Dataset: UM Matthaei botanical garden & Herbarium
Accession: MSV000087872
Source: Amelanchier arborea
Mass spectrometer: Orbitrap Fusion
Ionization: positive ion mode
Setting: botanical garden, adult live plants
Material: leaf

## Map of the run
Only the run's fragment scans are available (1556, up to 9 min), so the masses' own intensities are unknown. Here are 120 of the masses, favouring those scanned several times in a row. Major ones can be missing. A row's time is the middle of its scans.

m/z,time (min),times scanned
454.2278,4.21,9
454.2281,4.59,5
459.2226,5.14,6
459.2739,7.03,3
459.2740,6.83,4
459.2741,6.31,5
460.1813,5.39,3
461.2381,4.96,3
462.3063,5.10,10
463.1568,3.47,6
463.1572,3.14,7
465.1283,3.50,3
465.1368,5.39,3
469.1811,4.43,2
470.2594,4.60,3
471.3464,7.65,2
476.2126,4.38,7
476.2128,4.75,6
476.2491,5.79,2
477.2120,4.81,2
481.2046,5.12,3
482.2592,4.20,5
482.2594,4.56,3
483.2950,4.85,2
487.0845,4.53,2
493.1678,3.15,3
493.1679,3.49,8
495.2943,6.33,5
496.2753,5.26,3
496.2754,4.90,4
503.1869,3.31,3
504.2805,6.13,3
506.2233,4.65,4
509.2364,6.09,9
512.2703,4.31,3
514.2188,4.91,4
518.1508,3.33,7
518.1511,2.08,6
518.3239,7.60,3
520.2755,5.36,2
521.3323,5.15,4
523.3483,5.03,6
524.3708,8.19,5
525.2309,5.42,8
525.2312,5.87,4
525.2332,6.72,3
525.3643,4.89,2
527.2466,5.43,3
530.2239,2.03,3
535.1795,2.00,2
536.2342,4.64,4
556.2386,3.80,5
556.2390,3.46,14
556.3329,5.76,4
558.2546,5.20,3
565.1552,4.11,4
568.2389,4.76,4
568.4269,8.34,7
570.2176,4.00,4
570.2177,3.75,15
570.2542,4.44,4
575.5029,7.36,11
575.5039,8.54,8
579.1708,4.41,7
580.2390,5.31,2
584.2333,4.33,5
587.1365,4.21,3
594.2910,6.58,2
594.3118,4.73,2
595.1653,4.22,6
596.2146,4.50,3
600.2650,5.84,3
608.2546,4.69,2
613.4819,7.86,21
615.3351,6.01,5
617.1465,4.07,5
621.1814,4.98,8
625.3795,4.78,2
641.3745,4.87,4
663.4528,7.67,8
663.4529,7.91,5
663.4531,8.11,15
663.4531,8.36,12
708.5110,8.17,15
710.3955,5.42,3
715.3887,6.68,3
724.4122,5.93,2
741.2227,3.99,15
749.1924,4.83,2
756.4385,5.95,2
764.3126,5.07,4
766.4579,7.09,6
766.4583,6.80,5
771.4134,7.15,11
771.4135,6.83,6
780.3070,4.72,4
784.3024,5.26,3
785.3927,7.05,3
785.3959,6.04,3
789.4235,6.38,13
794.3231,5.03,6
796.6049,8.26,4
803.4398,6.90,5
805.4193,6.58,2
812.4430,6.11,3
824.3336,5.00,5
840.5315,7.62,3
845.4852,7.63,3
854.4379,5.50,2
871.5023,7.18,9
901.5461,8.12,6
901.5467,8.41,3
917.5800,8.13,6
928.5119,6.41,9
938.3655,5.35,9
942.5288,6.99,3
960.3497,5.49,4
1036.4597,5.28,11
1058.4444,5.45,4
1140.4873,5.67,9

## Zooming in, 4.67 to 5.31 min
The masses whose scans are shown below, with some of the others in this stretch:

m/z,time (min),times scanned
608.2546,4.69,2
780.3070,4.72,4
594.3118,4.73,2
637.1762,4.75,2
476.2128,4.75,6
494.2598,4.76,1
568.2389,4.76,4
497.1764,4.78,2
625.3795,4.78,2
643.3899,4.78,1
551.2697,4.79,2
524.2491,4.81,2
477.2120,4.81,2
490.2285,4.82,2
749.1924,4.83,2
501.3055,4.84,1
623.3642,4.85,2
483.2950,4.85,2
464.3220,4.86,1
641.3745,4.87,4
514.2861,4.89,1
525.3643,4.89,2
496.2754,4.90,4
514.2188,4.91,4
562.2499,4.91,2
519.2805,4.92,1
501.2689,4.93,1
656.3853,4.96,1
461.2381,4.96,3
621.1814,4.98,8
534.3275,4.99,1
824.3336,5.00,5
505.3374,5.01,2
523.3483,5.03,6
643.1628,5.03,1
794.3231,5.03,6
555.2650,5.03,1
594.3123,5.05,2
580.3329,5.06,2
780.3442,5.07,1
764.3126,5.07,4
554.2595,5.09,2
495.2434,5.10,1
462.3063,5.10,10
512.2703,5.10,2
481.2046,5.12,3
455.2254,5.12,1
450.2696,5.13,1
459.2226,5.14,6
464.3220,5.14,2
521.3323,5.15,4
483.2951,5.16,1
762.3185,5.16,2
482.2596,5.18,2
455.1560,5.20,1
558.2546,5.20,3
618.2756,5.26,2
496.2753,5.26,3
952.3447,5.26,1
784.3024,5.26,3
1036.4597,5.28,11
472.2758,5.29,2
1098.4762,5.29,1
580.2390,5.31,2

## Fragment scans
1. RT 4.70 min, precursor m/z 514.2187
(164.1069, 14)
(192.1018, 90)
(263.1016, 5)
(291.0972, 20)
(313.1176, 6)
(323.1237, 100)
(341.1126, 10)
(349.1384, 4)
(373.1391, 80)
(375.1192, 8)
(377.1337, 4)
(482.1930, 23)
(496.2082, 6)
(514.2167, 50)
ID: Tentative composition C26H32N3O8+. Estimated probability 0.51.
Peaks: m/z 164.1069 C10H14NO+; m/z 192.1018 C11H14NO2+; m/z 291.0972 C14H15N2O5+; m/z 313.1176 C17H17N2O4+; m/z 323.1237 C15H19N2O6+; m/z 341.1126 C18H17N2O5+; m/z 349.1384 C17H21N2O6+; m/z 373.1391 C19H21N2O6+; m/z 375.1192 C18H19N2O7+; m/z 377.1337 C18H21N2O7+; m/z 482.1930 C25H28N3O7+ (CH4O lost); m/z 496.2082 C26H30N3O7+ (H2O lost); m/z 514.2167 C26H32N3O8+ precursor

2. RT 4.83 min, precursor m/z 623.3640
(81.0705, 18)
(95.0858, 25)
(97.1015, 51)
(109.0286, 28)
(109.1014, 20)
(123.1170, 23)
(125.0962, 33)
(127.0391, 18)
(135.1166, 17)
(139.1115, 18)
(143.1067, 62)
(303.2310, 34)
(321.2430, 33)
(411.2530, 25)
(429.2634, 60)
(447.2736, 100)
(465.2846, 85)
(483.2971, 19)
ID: Low-mass fragments fit 143.1067 C8H15O2+, 139.1115 C9H15O+, 135.1166 C10H15+, 127.0391 C6H7O3+, 125.0962 C8H13O+, 123.1170 C9H15+, 109.1014 C8H13+, 109.0286 C6H5O2+, 97.1015 C7H13+, 95.0858 C7H11+, 81.0705 C6H9+. Candidate ion formulas, none certain: C31H51N4O9+, score 0.22.

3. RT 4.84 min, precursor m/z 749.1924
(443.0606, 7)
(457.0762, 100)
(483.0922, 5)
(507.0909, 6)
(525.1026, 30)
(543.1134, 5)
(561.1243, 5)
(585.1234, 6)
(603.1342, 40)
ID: C34H37O19+ fits the precursor's mass; [M+H]+ of C34H36O19. Structure not assigned.
Peaks: m/z 443.0606 C21H15O11+; m/z 457.0762 C22H17O11+; m/z 483.0922 C24H19O11+; m/z 507.0909 C26H19O11+; m/z 525.1026 C26H21O12+; m/z 543.1134 C26H23O13+; m/z 561.1243 C26H25O14+; m/z 585.1234 C28H25O14+; m/z 603.1342 C28H27O15+

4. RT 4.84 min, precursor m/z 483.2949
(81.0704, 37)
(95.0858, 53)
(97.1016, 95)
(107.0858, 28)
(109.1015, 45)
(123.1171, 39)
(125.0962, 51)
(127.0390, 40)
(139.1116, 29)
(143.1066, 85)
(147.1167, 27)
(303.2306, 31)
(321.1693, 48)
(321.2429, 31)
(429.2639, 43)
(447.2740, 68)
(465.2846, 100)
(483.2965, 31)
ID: Composition C26H43O8+; not identified further. Estimated probability 0.95.
Peaks: m/z 81.0704 C6H9+; m/z 95.0858 C7H11+; m/z 97.1016 C7H13+; m/z 107.0858 C8H11+; m/z 109.1015 C8H13+; m/z 123.1171 C9H15+; m/z 125.0962 C8H13O+; m/z 127.0390 C6H7O3+; m/z 139.1116 C9H15O+; m/z 143.1066 C8H15O2+; m/z 147.1167 C11H15+; m/z 321.1693 C18H25O5+; m/z 321.2429 C20H33O3+; m/z 429.2639 C26H37O5+ (3 H2O lost); m/z 447.2740 C26H39O6+ (2 H2O lost); m/z 465.2846 C26H41O7+ (H2O lost); m/z 483.2965 C26H43O8+ precursor

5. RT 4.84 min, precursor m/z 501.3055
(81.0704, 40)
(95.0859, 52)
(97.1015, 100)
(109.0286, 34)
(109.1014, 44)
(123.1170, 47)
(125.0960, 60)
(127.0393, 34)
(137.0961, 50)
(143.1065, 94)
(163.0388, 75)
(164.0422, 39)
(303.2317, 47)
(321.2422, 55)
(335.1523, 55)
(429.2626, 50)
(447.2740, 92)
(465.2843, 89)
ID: Tentative composition C26H45O9+. Estimated probability 0.90.
Peaks: m/z 81.0704 C6H9+; m/z 95.0859 C7H11+; m/z 97.1015 C7H13+; m/z 109.0286 C6H5O2+; m/z 109.1014 C8H13+; m/z 123.1170 C9H15+; m/z 125.0960 C8H13O+; m/z 127.0393 C6H7O3+; m/z 137.0961 C9H13O+; m/z 143.1065 C8H15O2+; m/z 163.0388 C9H7O3+; m/z 303.2317 C20H31O2+; m/z 321.2422 C20H33O3+; m/z 429.2626 C26H37O5+; m/z 447.2740 C26H39O6+ (3 H2O lost); m/z 465.2843 C26H41O7+ (2 H2O lost)

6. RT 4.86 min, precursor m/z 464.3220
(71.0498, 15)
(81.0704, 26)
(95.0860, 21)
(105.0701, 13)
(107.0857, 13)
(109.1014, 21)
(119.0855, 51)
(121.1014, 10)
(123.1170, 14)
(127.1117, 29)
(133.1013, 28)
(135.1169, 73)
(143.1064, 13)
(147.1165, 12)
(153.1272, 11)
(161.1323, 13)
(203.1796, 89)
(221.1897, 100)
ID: Ion C23H46NO8+, likely [M+NH4]+ of C23H42O8; structure open. Estimated probability 0.97.
Peaks: m/z 71.0498 C4H7O+; m/z 81.0704 C6H9+; m/z 95.0860 C7H11+; m/z 105.0701 C8H9+; m/z 107.0857 C8H11+; m/z 109.1014 C8H13+; m/z 119.0855 C9H11+; m/z 121.1014 C9H13+; m/z 123.1170 C9H15+; m/z 127.1117 C8H15O+; m/z 133.1013 C10H13+; m/z 135.1169 C10H15+; m/z 143.1064 C8H15O2+; m/z 147.1165 C11H15+; m/z 153.1272 C10H17O+; m/z 161.1323 C12H17+; m/z 203.1796 C15H23+; m/z 221.1897 C15H25O+

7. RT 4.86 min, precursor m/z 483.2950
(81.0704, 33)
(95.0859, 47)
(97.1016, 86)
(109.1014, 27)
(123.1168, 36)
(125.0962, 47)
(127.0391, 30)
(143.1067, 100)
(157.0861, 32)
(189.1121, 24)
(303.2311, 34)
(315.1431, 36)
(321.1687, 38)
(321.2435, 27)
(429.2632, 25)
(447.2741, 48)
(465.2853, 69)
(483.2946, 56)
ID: Composition C26H43O8+; not identified further. Estimated probability 0.95.
Peaks: m/z 81.0704 C6H9+; m/z 95.0859 C7H11+; m/z 97.1016 C7H13+; m/z 109.1014 C8H13+; m/z 123.1168 C9H15+; m/z 125.0962 C8H13O+; m/z 127.0391 C6H7O3+; m/z 143.1067 C8H15O2+; m/z 157.0861 C8H13O3+; m/z 189.1121 C9H17O4+; m/z 303.2311 C20H31O2+; m/z 315.1431 C15H23O7+; m/z 321.1687 C18H25O5+; m/z 321.2435 C20H33O3+; m/z 429.2632 C26H37O5+ (3 H2O lost); m/z 447.2741 C26H39O6+ (2 H2O lost); m/z 465.2853 C26H41O7+ (H2O lost); m/z 483.2946 C26H43O8+ precursor

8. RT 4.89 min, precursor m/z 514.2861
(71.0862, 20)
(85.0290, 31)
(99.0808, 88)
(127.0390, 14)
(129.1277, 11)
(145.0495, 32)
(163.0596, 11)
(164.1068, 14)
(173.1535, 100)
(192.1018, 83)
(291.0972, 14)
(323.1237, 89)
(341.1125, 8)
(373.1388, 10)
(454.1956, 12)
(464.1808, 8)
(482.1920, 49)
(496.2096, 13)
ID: Tentative composition C22H44NO12+. Estimated probability 0.80.
Peaks: m/z 71.0862 C5H11+; m/z 85.0290 C4H5O2+; m/z 99.0808 C6H11O+; m/z 127.0390 C6H7O3+; m/z 129.1277 C8H17O+; m/z 145.0495 C6H9O4+; m/z 163.0596 C6H11O5+; m/z 164.1068 C10H14NO+; m/z 173.1535 C10H21O2+; m/z 192.1018 C11H14NO2+

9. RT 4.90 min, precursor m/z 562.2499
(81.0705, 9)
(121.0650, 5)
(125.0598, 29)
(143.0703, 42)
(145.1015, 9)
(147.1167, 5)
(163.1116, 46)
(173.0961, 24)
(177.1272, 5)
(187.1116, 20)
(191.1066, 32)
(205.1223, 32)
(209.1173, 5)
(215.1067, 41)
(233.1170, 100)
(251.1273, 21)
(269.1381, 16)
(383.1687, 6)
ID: Ion C25H40NO13+, likely [M+NH4]+ of C25H36O13; structure open. Estimated probability 0.83.
Peaks: m/z 81.0705 C6H9+; m/z 121.0650 C8H9O+; m/z 125.0598 C7H9O2+; m/z 143.0703 C7H11O3+; m/z 145.1015 C11H13+; m/z 147.1167 C11H15+; m/z 163.1116 C11H15O+; m/z 173.0961 C12H13O+; m/z 177.1272 C12H17O+; m/z 187.1116 C13H15O+; m/z 191.1066 C12H15O2+; m/z 205.1223 C13H17O2+; m/z 209.1173 C12H17O3+; m/z 215.1067 C14H15O2+; m/z 233.1170 C14H17O3+; m/z 251.1273 C14H19O4+; m/z 269.1381 C14H21O5+

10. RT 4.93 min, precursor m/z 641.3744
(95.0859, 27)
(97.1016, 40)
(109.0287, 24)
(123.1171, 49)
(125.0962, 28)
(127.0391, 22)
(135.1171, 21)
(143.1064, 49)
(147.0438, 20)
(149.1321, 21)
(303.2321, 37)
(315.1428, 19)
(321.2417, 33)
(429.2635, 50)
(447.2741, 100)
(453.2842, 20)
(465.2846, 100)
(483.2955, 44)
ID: Low-mass fragments fit 149.1321 C11H17+, 143.1064 C8H15O2+, 135.1171 C10H15+, 127.0391 C6H7O3+, 125.0962 C8H13O+, 123.1171 C9H15+, 109.0287 C6H5O2+, 97.1016 C7H13+, 95.0859 C7H11+.

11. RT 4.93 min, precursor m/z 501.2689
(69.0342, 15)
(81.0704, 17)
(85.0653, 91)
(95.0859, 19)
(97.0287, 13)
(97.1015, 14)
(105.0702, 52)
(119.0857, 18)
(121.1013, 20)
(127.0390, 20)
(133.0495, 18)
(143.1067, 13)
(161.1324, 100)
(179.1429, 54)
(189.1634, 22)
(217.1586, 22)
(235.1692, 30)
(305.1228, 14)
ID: Candidate ion formulas, none certain: C25H41O10+, score 0.83. If C25H41O10+: fragment formulas: 305.1228 C13H21O8+, 235.1692 C15H23O2+, 217.1586 C15H21O+, 189.1634 C14H21+, 179.1429 C12H19O+, 161.1324 C12H17+, 143.1067 C8H15O2+, 133.0495 C5H9O4+, 127.0390 C6H7O3+, 121.1013 C9H13+, 119.0857 C9H11+, 105.0702 C8H9+, 97.1015 C7H13+, 97.0287 C5H5O2+, 95.0859 C7H11+, 85.0653 C5H9O+, 81.0704 C6H9+, 69.0342 C4H5O+.

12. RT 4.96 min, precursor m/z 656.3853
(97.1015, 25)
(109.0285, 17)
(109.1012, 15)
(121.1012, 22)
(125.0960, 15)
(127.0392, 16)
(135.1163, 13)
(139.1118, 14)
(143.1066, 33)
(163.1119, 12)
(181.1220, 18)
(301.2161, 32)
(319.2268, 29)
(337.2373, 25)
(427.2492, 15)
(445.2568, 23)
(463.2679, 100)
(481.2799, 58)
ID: Tentative composition C30H58NO14+. This scan alone may not settle the call. Estimated probability 0.70.
Peaks: m/z 97.1015 C7H13+; m/z 109.0285 C6H5O2+; m/z 109.1012 C8H13+; m/z 121.1012 C9H13+; m/z 125.0960 C8H13O+; m/z 127.0392 C6H7O3+; m/z 135.1163 C10H15+; m/z 139.1118 C9H15O+; m/z 143.1066 C8H15O2+; m/z 163.1119 C11H15O+; m/z 181.1220 C11H17O2+; m/z 301.2161 C20H29O2+; m/z 319.2268 C20H31O3+; m/z 337.2373 C20H33O4+

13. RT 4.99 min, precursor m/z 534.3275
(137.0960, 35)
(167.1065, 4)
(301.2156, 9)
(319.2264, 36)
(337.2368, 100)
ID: Ion C26H48NO10+, likely [M+NH4]+ of C26H44O10; structure open. Estimated probability 0.93.
Peaks: m/z 137.0960 C9H13O+; m/z 167.1065 C10H15O2+; m/z 337.2368 C20H33O4+

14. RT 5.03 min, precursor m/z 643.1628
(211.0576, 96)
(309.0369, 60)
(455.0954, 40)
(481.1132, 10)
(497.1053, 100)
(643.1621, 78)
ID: Ion C29H32NaO15+, likely [M+Na]+ of C29H32O15; structure open. Estimated probability 0.99. Class: Flavonoids.
Ranked candidates for C29H32O15 [M+Na]+: CC(=O)OC1C(C)OC(Oc2c(-c3ccc(O)cc3)oc3cc(OC4OC(C)C(O)C(O)C4O)cc(O)c3c2=O)C(O)C1O: 20%; CC(=O)OC1C(O)C(C)OC(Oc2c(-c3ccc(O)cc3)oc3cc(OC4OC(C)C(O)C(O)C4O)cc(O)c3c2=O)C1O: 16%; CC(=O)OC1C(Oc2c(-c3ccc(O)cc3)oc3cc(OC4OC(C)C(O)C(O)C4O)cc(O)c3c2=O)OC(C)C(O)C1O: 5%; not listed: 59%
Peaks: m/z 211.0576 C8H12NaO5+; m/z 309.0369 C15H10NaO6+; m/z 455.0954 C21H20NaO10+; m/z 481.1132 C25H21O10+; m/z 497.1053 C23H22NaO11+; m/z 643.1621 C29H32NaO15+ precursor

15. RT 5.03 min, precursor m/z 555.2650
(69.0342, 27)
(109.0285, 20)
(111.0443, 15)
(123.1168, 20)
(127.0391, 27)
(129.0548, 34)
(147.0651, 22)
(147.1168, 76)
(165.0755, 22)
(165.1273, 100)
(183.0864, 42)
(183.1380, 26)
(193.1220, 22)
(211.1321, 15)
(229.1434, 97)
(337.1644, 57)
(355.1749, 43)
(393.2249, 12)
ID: Ion C24H43O14+, likely [M+H]+ of C24H42O14; structure open. Estimated probability 0.92.
Peaks: m/z 69.0342 C4H5O+; m/z 109.0285 C6H5O2+; m/z 111.0443 C6H7O2+; m/z 123.1168 C9H15+; m/z 127.0391 C6H7O3+; m/z 129.0548 C6H9O3+; m/z 147.0651 C6H11O4+; m/z 147.1168 C11H15+; m/z 165.0755 C6H13O5+; m/z 165.1273 C11H17O+; m/z 183.0864 C6H15O6+; m/z 183.1380 C11H19O2+; m/z 193.1220 C12H17O2+; m/z 211.1321 C12H19O3+; m/z 229.1434 C12H21O4+

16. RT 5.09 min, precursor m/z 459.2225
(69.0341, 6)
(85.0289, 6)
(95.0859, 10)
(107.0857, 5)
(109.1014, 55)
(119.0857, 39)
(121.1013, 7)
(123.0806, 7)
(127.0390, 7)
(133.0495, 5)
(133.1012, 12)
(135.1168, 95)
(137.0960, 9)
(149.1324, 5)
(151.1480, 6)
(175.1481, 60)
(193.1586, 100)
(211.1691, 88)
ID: Tentatively CC1=CC(=O)CC(C)(C)C1CCC(C)OC1OC(COC(=O)CC(=O)O)C(O)C(O)C1O or a related isomer (C22H34O10, [M+H]+). Estimated probability 0.70. Class: Fatty Acyls.
Peaks: m/z 69.0341 C4H5O+; m/z 85.0289 C4H5O2+; m/z 95.0859 C7H11+; m/z 107.0857 C8H11+; m/z 109.1014 C8H13+; m/z 119.0857 C9H11+; m/z 121.1013 C9H13+; m/z 123.0806 C8H11O+; m/z 127.0390 C6H7O3+; m/z 133.0495 C5H9O4+; m/z 133.1012 C10H13+; m/z 135.1168 C10H15+; m/z 137.0960 C9H13O+; m/z 149.1324 C11H17+; m/z 151.1480 C11H19+; m/z 175.1481 C13H19+; m/z 193.1586 C13H21O+; m/z 211.1691 C13H23O2+

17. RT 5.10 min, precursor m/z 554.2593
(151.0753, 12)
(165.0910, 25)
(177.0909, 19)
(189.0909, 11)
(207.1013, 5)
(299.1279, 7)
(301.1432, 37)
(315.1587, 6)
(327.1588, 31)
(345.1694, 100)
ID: [M+NH4]+ of C27H36O11; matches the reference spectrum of COc1ccc(C2Oc3c(OC)cc(CCCO)cc3C2COC2OC(CO)C(O)C(O)C2O)cc1OC. No standard was run, so an isomer is possible. Compound class: Phenylpropanoids and polyketides / 2-arylbenzofuran flavonoids.
Peaks: m/z 151.0753 C9H11O2+; m/z 165.0910 C10H13O2+; m/z 177.0909 C11H13O2+; m/z 189.0909 C12H13O2+; m/z 207.1013 C12H15O3+; m/z 299.1279 C18H19O4+; m/z 301.1432 C18H21O4+; m/z 315.1587 C19H23O4+; m/z 327.1588 C20H23O4+; m/z 345.1694 C20H25O5+

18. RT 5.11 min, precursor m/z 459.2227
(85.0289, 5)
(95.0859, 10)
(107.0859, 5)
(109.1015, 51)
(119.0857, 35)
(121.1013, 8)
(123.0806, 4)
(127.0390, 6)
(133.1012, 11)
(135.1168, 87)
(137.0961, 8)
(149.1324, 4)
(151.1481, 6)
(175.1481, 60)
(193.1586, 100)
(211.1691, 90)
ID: Tentatively CC1=CC(=O)CC(C)(C)C1CCC(C)OC1OC(COC(=O)CC(=O)O)C(O)C(O)C1O or a related isomer (C22H34O10, [M+H]+). Estimated probability 0.70. Class: Fatty Acyls.
Peaks: m/z 85.0289 C4H5O2+; m/z 95.0859 C7H11+; m/z 107.0859 C8H11+; m/z 109.1015 C8H13+; m/z 119.0857 C9H11+; m/z 121.1013 C9H13+; m/z 123.0806 C8H11O+; m/z 127.0390 C6H7O3+; m/z 133.1012 C10H13+; m/z 135.1168 C10H15+; m/z 137.0961 C9H13O+; m/z 149.1324 C11H17+; m/z 151.1481 C11H19+; m/z 175.1481 C13H19+; m/z 193.1586 C13H21O+; m/z 211.1691 C13H23O2+

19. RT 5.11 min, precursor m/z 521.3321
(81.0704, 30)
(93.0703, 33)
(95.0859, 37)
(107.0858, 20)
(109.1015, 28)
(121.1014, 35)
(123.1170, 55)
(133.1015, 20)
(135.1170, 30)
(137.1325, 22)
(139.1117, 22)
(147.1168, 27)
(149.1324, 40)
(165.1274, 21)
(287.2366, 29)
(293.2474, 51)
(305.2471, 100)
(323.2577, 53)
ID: Low-mass fragments fit 165.1274 C11H17O+, 149.1324 C11H17+, 147.1168 C11H15+, 139.1117 C9H15O+, 137.1325 C10H17+, 135.1170 C10H15+, 133.1015 C10H13+, 123.1170 C9H15+, 121.1014 C9H13+, 109.1015 C8H13+, 107.0858 C8H11+, 95.0859 C7H11+, 93.0703 C7H9+, 81.0704 C6H9+.

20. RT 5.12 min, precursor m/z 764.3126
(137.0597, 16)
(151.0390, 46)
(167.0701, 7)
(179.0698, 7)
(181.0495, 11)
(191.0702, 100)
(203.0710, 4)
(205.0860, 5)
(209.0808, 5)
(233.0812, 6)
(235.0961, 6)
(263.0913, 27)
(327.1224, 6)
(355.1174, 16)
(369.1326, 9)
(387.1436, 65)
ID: Tentatively COc1cc(C2OC(c3cc(OC)c(OC(CO)C(O)c4ccc(OC5OC(CO)C(O)C(O)C5O)c(OC)c4)c(OC)c3)C3COCC23)ccc1O or a related isomer (C37H46O16, [M+NH4]+). Estimated probability 0.52. Class: Lignan glycosides.
Peaks: m/z 137.0597 C8H9O2+; m/z 151.0390 C8H7O3+; m/z 167.0701 C9H11O3+; m/z 179.0698 C10H11O3+; m/z 181.0495 C9H9O4+; m/z 191.0702 C11H11O3+; m/z 203.0710 C12H11O3+; m/z 205.0860 C12H13O3+; m/z 209.0808 C11H13O4+; m/z 233.0812 C13H13O4+; m/z 235.0961 C13H15O4+; m/z 263.0913 C14H15O5+; m/z 327.1224 C19H19O5+; m/z 355.1174 C20H19O6+; m/z 369.1326 C21H21O6+; m/z 387.1436 C21H23O7+

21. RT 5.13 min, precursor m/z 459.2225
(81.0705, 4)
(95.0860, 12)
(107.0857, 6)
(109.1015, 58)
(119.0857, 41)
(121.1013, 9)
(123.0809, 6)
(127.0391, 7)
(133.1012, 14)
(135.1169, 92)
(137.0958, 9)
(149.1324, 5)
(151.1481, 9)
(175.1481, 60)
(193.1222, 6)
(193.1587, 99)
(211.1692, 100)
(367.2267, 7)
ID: Tentatively CC1=CC(=O)CC(C)(C)C1CCC(C)OC1OC(COC(=O)CC(=O)O)C(O)C(O)C1O or a related isomer (C22H34O10, [M+H]+). Estimated probability 0.70. Class: Fatty Acyls.
Peaks: m/z 81.0705 C6H9+; m/z 95.0860 C7H11+; m/z 107.0857 C8H11+; m/z 109.1015 C8H13+; m/z 119.0857 C9H11+; m/z 121.1013 C9H13+; m/z 123.0809 C8H11O+; m/z 127.0391 C6H7O3+; m/z 133.1012 C10H13+; m/z 135.1169 C10H15+; m/z 137.0958 C9H13O+; m/z 149.1324 C11H17+; m/z 151.1481 C11H19+; m/z 175.1481 C13H19+; m/z 193.1222 C12H17O2+; m/z 193.1587 C13H21O+; m/z 211.1692 C13H23O2+

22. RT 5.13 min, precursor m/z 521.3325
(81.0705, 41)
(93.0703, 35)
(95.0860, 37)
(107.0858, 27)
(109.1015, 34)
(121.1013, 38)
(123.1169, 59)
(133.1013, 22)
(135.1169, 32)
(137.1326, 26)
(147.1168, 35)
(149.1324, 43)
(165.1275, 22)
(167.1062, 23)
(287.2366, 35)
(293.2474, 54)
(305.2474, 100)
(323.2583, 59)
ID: Tentative composition C27H45N4O6+. Another ion of the same compound would help confirm this. Estimated probability 0.66.
Peaks: m/z 81.0705 C6H9+; m/z 93.0703 C7H9+; m/z 95.0860 C7H11+; m/z 107.0858 C8H11+; m/z 109.1015 C8H13+; m/z 121.1013 C9H13+; m/z 123.1169 C9H15+; m/z 133.1013 C10H13+; m/z 135.1169 C10H15+; m/z 137.1326 C10H17+; m/z 147.1168 C11H15+; m/z 149.1324 C11H17+; m/z 165.1275 C11H17O+; m/z 167.1062 C10H15O2+; m/z 287.2366 C20H31O+; m/z 293.2474 C19H33O2+; m/z 305.2474 C20H33O2+; m/z 323.2583 C20H35O3+

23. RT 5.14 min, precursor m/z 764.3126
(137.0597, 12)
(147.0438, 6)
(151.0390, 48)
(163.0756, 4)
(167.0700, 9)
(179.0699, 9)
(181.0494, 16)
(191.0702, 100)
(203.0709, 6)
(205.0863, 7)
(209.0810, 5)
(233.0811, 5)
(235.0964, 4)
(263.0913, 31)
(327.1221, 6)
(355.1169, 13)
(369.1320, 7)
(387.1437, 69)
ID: Tentatively COc1cc(C2OC(c3cc(OC)c(OC(CO)C(O)c4ccc(OC5OC(CO)C(O)C(O)C5O)c(OC)c4)c(OC)c3)C3COCC23)ccc1O or a related isomer (C37H46O16, [M+NH4]+). Estimated probability 0.52. Class: Lignan glycosides.
Peaks: m/z 137.0597 C8H9O2+; m/z 147.0438 C9H7O2+; m/z 151.0390 C8H7O3+; m/z 163.0756 C10H11O2+; m/z 167.0700 C9H11O3+; m/z 179.0699 C10H11O3+; m/z 181.0494 C9H9O4+; m/z 191.0702 C11H11O3+; m/z 203.0709 C12H11O3+; m/z 205.0863 C12H13O3+; m/z 209.0810 C11H13O4+; m/z 233.0811 C13H13O4+; m/z 235.0964 C13H15O4+; m/z 263.0913 C14H15O5+; m/z 327.1221 C19H19O5+; m/z 355.1169 C20H19O6+; m/z 369.1320 C21H21O6+; m/z 387.1437 C21H23O7+

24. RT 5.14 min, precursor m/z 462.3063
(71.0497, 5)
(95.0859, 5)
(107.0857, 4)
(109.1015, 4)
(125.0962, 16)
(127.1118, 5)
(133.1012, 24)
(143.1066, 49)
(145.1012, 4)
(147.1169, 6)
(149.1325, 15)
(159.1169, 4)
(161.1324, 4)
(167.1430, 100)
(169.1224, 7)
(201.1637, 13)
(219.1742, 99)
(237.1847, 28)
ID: Ion C23H44NO8+, likely [M+NH4]+ of C23H40O8; structure open. Estimated probability 0.81.
Peaks: m/z 71.0497 C4H7O+; m/z 95.0859 C7H11+; m/z 107.0857 C8H11+; m/z 109.1015 C8H13+; m/z 125.0962 C8H13O+; m/z 127.1118 C8H15O+; m/z 133.1012 C10H13+; m/z 143.1066 C8H15O2+; m/z 145.1012 C11H13+; m/z 147.1169 C11H15+; m/z 149.1325 C11H17+; m/z 159.1169 C12H15+; m/z 161.1324 C12H17+; m/z 167.1430 C11H19O+; m/z 169.1224 C10H17O2+; m/z 201.1637 C15H21+; m/z 219.1742 C15H23O+; m/z 237.1847 C15H25O2+

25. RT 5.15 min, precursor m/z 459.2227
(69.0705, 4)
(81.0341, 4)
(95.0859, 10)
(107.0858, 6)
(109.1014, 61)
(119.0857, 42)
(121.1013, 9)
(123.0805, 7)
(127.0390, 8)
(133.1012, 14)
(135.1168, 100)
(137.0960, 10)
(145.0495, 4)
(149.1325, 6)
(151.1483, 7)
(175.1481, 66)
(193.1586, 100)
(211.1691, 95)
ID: Tentatively CC1=CC(=O)CC(C)(C)C1CCC(C)OC1OC(COC(=O)CC(=O)O)C(O)C(O)C1O or a related isomer (C22H34O10, [M+H]+). Estimated probability 0.70. Class: Fatty Acyls.
Peaks: m/z 69.0705 C5H9+; m/z 81.0341 C5H5O+; m/z 95.0859 C7H11+; m/z 107.0858 C8H11+; m/z 109.1014 C8H13+; m/z 119.0857 C9H11+; m/z 121.1013 C9H13+; m/z 123.0805 C8H11O+; m/z 127.0390 C6H7O3+; m/z 133.1012 C10H13+; m/z 135.1168 C10H15+; m/z 137.0960 C9H13O+; m/z 145.0495 C6H9O4+; m/z 149.1325 C11H17+; m/z 151.1483 C11H19+; m/z 175.1481 C13H19+; m/z 193.1586 C13H21O+; m/z 211.1691 C13H23O2+

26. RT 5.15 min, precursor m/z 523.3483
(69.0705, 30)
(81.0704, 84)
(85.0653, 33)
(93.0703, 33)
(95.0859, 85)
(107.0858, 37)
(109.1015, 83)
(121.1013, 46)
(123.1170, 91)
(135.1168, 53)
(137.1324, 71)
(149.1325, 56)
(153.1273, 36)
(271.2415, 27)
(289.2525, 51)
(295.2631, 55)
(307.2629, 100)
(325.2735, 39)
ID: Low-mass fragments fit 153.1273 C10H17O+, 149.1325 C11H17+, 137.1324 C10H17+, 135.1168 C10H15+, 123.1170 C9H15+, 121.1013 C9H13+, 109.1015 C8H13+, 107.0858 C8H11+, 95.0859 C7H11+, 93.0703 C7H9+, 85.0653 C5H9O+, 81.0704 C6H9+. Candidate ion formulas, none certain: C27H47N4O6+, score 0.16.

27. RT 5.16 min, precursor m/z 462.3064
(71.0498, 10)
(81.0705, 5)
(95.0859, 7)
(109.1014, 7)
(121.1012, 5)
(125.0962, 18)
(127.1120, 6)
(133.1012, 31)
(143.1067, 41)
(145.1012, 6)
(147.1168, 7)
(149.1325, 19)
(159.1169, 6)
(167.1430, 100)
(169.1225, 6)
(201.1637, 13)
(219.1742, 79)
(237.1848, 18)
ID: Ion C23H44NO8+, likely [M+NH4]+ of C23H40O8; structure open. Estimated probability 0.81.
Peaks: m/z 71.0498 C4H7O+; m/z 81.0705 C6H9+; m/z 95.0859 C7H11+; m/z 109.1014 C8H13+; m/z 121.1012 C9H13+; m/z 125.0962 C8H13O+; m/z 127.1120 C8H15O+; m/z 133.1012 C10H13+; m/z 143.1067 C8H15O2+; m/z 145.1012 C11H13+; m/z 147.1168 C11H15+; m/z 149.1325 C11H17+; m/z 159.1169 C12H15+; m/z 167.1430 C11H19O+; m/z 169.1225 C10H17O2+; m/z 201.1637 C15H21+; m/z 219.1742 C15H23O+; m/z 237.1848 C15H25O2+

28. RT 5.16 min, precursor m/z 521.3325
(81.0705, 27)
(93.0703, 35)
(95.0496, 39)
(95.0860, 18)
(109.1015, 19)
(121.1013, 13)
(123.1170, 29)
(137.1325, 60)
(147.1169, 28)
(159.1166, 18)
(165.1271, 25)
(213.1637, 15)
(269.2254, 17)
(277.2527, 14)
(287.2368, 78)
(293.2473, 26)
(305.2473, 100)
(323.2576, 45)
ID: Tentative composition C27H45N4O6+. Another ion of the same compound would help confirm this. Estimated probability 0.65.
Peaks: m/z 81.0705 C6H9+; m/z 93.0703 C7H9+; m/z 95.0496 C6H7O+; m/z 95.0860 C7H11+; m/z 109.1015 C8H13+; m/z 121.1013 C9H13+; m/z 123.1170 C9H15+; m/z 137.1325 C10H17+; m/z 147.1169 C11H15+; m/z 159.1166 C12H15+; m/z 165.1271 C11H17O+; m/z 213.1637 C16H21+; m/z 277.2527 C19H33O+; m/z 287.2368 C20H31O+; m/z 293.2473 C19H33O2+; m/z 305.2473 C20H33O2+; m/z 323.2576 C20H35O3+

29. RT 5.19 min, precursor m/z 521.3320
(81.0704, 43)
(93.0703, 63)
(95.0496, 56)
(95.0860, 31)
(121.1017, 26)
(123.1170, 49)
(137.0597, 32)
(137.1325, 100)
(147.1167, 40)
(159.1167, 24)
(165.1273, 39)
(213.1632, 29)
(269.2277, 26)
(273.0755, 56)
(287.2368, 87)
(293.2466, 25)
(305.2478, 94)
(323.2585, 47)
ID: Low-mass fragments fit 165.1273 C11H17O+, 159.1167 C12H15+, 147.1167 C11H15+, 137.1325 C10H17+, 123.1170 C9H15+, 121.1017 C9H13+, 95.0860 C7H11+, 95.0496 C6H7O+, 93.0703 C7H9+, 81.0704 C6H9+.

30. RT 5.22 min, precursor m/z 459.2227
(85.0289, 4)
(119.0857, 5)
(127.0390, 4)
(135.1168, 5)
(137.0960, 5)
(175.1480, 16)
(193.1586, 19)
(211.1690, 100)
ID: Composition C22H35O10+; not identified further. Estimated probability 1.00. Class: Fatty Acyls.
Peaks: m/z 85.0289 C4H5O2+; m/z 119.0857 C9H11+; m/z 127.0390 C6H7O3+; m/z 135.1168 C10H15+; m/z 137.0960 C9H13O+; m/z 175.1480 C13H19+; m/z 193.1586 C13H21O+; m/z 211.1690 C13H23O2+

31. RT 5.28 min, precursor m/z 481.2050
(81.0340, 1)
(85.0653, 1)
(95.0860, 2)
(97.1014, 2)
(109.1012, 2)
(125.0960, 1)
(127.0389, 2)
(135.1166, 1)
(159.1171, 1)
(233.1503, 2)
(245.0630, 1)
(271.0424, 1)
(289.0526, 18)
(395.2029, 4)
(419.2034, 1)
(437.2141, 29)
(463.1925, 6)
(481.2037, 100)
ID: Comes out with scan 16, and the two masses fit one molecule, C22H34O10, as [M+H]+ there and [M+Na]+ here. That would make the ion C22H34NaO10+.
Ranked candidates for C22H34O10 [M+Na]+: CC1=CC(O)CC(C)(C)C1C=CC(C)OC1OC(COC(=O)CC(=O)O)C(O)C(O)C1O (in silico): 10%; CC1=C(C=CC(C)O)C(C)(C)CC(OC2OC(COC(=O)CC(=O)O)C(O)C(O)C2O)C1 (in silico): 4%; not listed: 86%
Peaks: m/z 81.0340 C5H5O+; m/z 85.0653 C5H9O+; m/z 95.0860 C7H11+; m/z 97.1014 C7H13+; m/z 109.1012 C8H13+; m/z 125.0960 C8H13O+; m/z 127.0389 C6H7O3+; m/z 135.1166 C10H15+; m/z 159.1171 C12H15+; m/z 233.1503 C13H22NaO2+; m/z 245.0630 C8H14NaO7+; m/z 271.0424 C9H12NaO8+; m/z 289.0526 C9H14NaO9+; m/z 395.2029 C19H32NaO7+ (C3H2O3 lost); m/z 419.2034 C21H32NaO7+ (CH2O3 lost); m/z 437.2141 C21H34NaO8+ (CO2 lost); m/z 463.1925 C22H32NaO9+ (H2O lost); m/z 481.2037 C22H34NaO10+ precursor

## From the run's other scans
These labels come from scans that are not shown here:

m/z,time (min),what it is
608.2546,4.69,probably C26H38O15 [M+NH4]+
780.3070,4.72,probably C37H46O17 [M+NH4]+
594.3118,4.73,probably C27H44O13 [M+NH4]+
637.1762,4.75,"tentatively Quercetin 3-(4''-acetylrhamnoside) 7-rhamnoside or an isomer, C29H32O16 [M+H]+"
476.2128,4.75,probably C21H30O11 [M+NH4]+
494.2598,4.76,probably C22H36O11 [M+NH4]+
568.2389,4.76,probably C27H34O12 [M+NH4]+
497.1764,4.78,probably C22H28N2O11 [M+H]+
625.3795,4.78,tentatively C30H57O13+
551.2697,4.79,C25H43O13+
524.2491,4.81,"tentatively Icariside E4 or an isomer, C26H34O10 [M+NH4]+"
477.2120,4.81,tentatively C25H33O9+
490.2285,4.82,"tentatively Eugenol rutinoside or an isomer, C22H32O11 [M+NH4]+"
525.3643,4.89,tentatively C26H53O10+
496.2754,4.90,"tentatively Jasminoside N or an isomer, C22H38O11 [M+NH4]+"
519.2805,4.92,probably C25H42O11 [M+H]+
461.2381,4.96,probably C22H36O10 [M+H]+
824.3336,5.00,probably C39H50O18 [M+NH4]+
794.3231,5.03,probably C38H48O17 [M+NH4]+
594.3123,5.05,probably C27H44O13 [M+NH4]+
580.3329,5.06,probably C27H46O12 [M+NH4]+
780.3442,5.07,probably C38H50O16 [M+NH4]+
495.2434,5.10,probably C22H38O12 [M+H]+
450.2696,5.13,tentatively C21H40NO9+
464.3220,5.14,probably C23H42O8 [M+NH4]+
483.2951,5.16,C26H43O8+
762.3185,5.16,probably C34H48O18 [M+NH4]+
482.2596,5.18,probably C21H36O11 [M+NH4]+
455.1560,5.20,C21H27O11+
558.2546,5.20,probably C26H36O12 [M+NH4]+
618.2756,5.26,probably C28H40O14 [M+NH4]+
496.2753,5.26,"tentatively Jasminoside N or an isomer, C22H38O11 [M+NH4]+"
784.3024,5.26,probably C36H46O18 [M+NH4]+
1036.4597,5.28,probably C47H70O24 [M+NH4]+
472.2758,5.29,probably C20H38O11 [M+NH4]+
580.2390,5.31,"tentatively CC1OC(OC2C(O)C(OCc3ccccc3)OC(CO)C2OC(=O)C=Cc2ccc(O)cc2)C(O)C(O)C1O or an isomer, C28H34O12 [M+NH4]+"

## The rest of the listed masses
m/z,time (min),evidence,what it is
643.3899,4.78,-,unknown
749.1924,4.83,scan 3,probably C34H36O19 [M+H]+
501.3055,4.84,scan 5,tentatively C26H45O9+
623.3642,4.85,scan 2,unknown
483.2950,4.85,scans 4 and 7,C26H43O8+
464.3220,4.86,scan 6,probably C23H42O8 [M+NH4]+
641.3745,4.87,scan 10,unknown
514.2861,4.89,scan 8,tentatively C22H44NO12+
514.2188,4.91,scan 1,tentatively C26H32N3O8+
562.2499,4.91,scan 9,probably C25H36O13 [M+NH4]+
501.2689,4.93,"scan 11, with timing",probably [M+H-H2O]+ of the molecule that gives 519.2805 (C25H42O11)
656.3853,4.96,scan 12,tentatively C30H58NO14+
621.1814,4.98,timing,probably [M+H]+ of the molecule that gives 643.1628 (C29H32O15)
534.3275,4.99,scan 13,probably C26H44O10 [M+NH4]+
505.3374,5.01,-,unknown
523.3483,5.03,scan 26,unknown
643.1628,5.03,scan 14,probably C29H32O15 [M+Na]+
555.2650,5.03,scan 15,probably C24H42O14 [M+H]+
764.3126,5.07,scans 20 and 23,"tentatively COc1cc(C2OC(c3cc(OC)c(OC(CO)C(O)c4ccc(OC5OC(CO)C(O)C(O)C5O)c(OC)c4)c(OC)c3)C3COCC23)ccc1O or an isomer, C37H46O16 [M+NH4]+"
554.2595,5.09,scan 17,"putatively COc1ccc(C2Oc3c(OC)cc(CCCO)cc3C2COC2OC(CO)C(O)C(O)C2O)cc1OC or an isomer, C27H36O11 [M+NH4]+"
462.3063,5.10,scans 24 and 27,probably C23H40O8 [M+NH4]+
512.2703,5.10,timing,probably [M+NH4]+ of the molecule that gives 495.2434 (C22H38O12)
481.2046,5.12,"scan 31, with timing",probably [M+Na]+ of the molecule that gives 459.2226 (C22H34O10)
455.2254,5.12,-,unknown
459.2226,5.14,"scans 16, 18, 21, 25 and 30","tentatively CC1=CC(=O)CC(C)(C)C1CCC(C)OC1OC(COC(=O)CC(=O)O)C(O)C(O)C1O or an isomer, C22H34O10 [M+H]+"
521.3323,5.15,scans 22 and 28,tentatively C27H45N4O6+
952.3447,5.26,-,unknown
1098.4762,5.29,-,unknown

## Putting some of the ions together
- At 4.92 min, 2 masses probably come from one molecule, C25H42O11: 519.2805 [M+H]+ and 501.2689 [M+H-H2O]+.
- At 5.03 min, 2 masses probably come from one molecule, C29H32O15: 643.1628 [M+Na]+ and 621.1814 [M+H]+.
- At 5.10 min, 2 masses probably come from one molecule, C22H38O12: 495.2434 [M+H]+ and 512.2703 [M+NH4]+.
- At 5.14 min, 2 masses probably come from one molecule, tentatively CC1=CC(=O)CC(C)(C)C1CCC(C)OC1OC(COC(=O)CC(=O)O)C(O)C(O)C1O or an isomer (C22H34O10): 459.2226 [M+H]+ and 481.2046 [M+Na]+.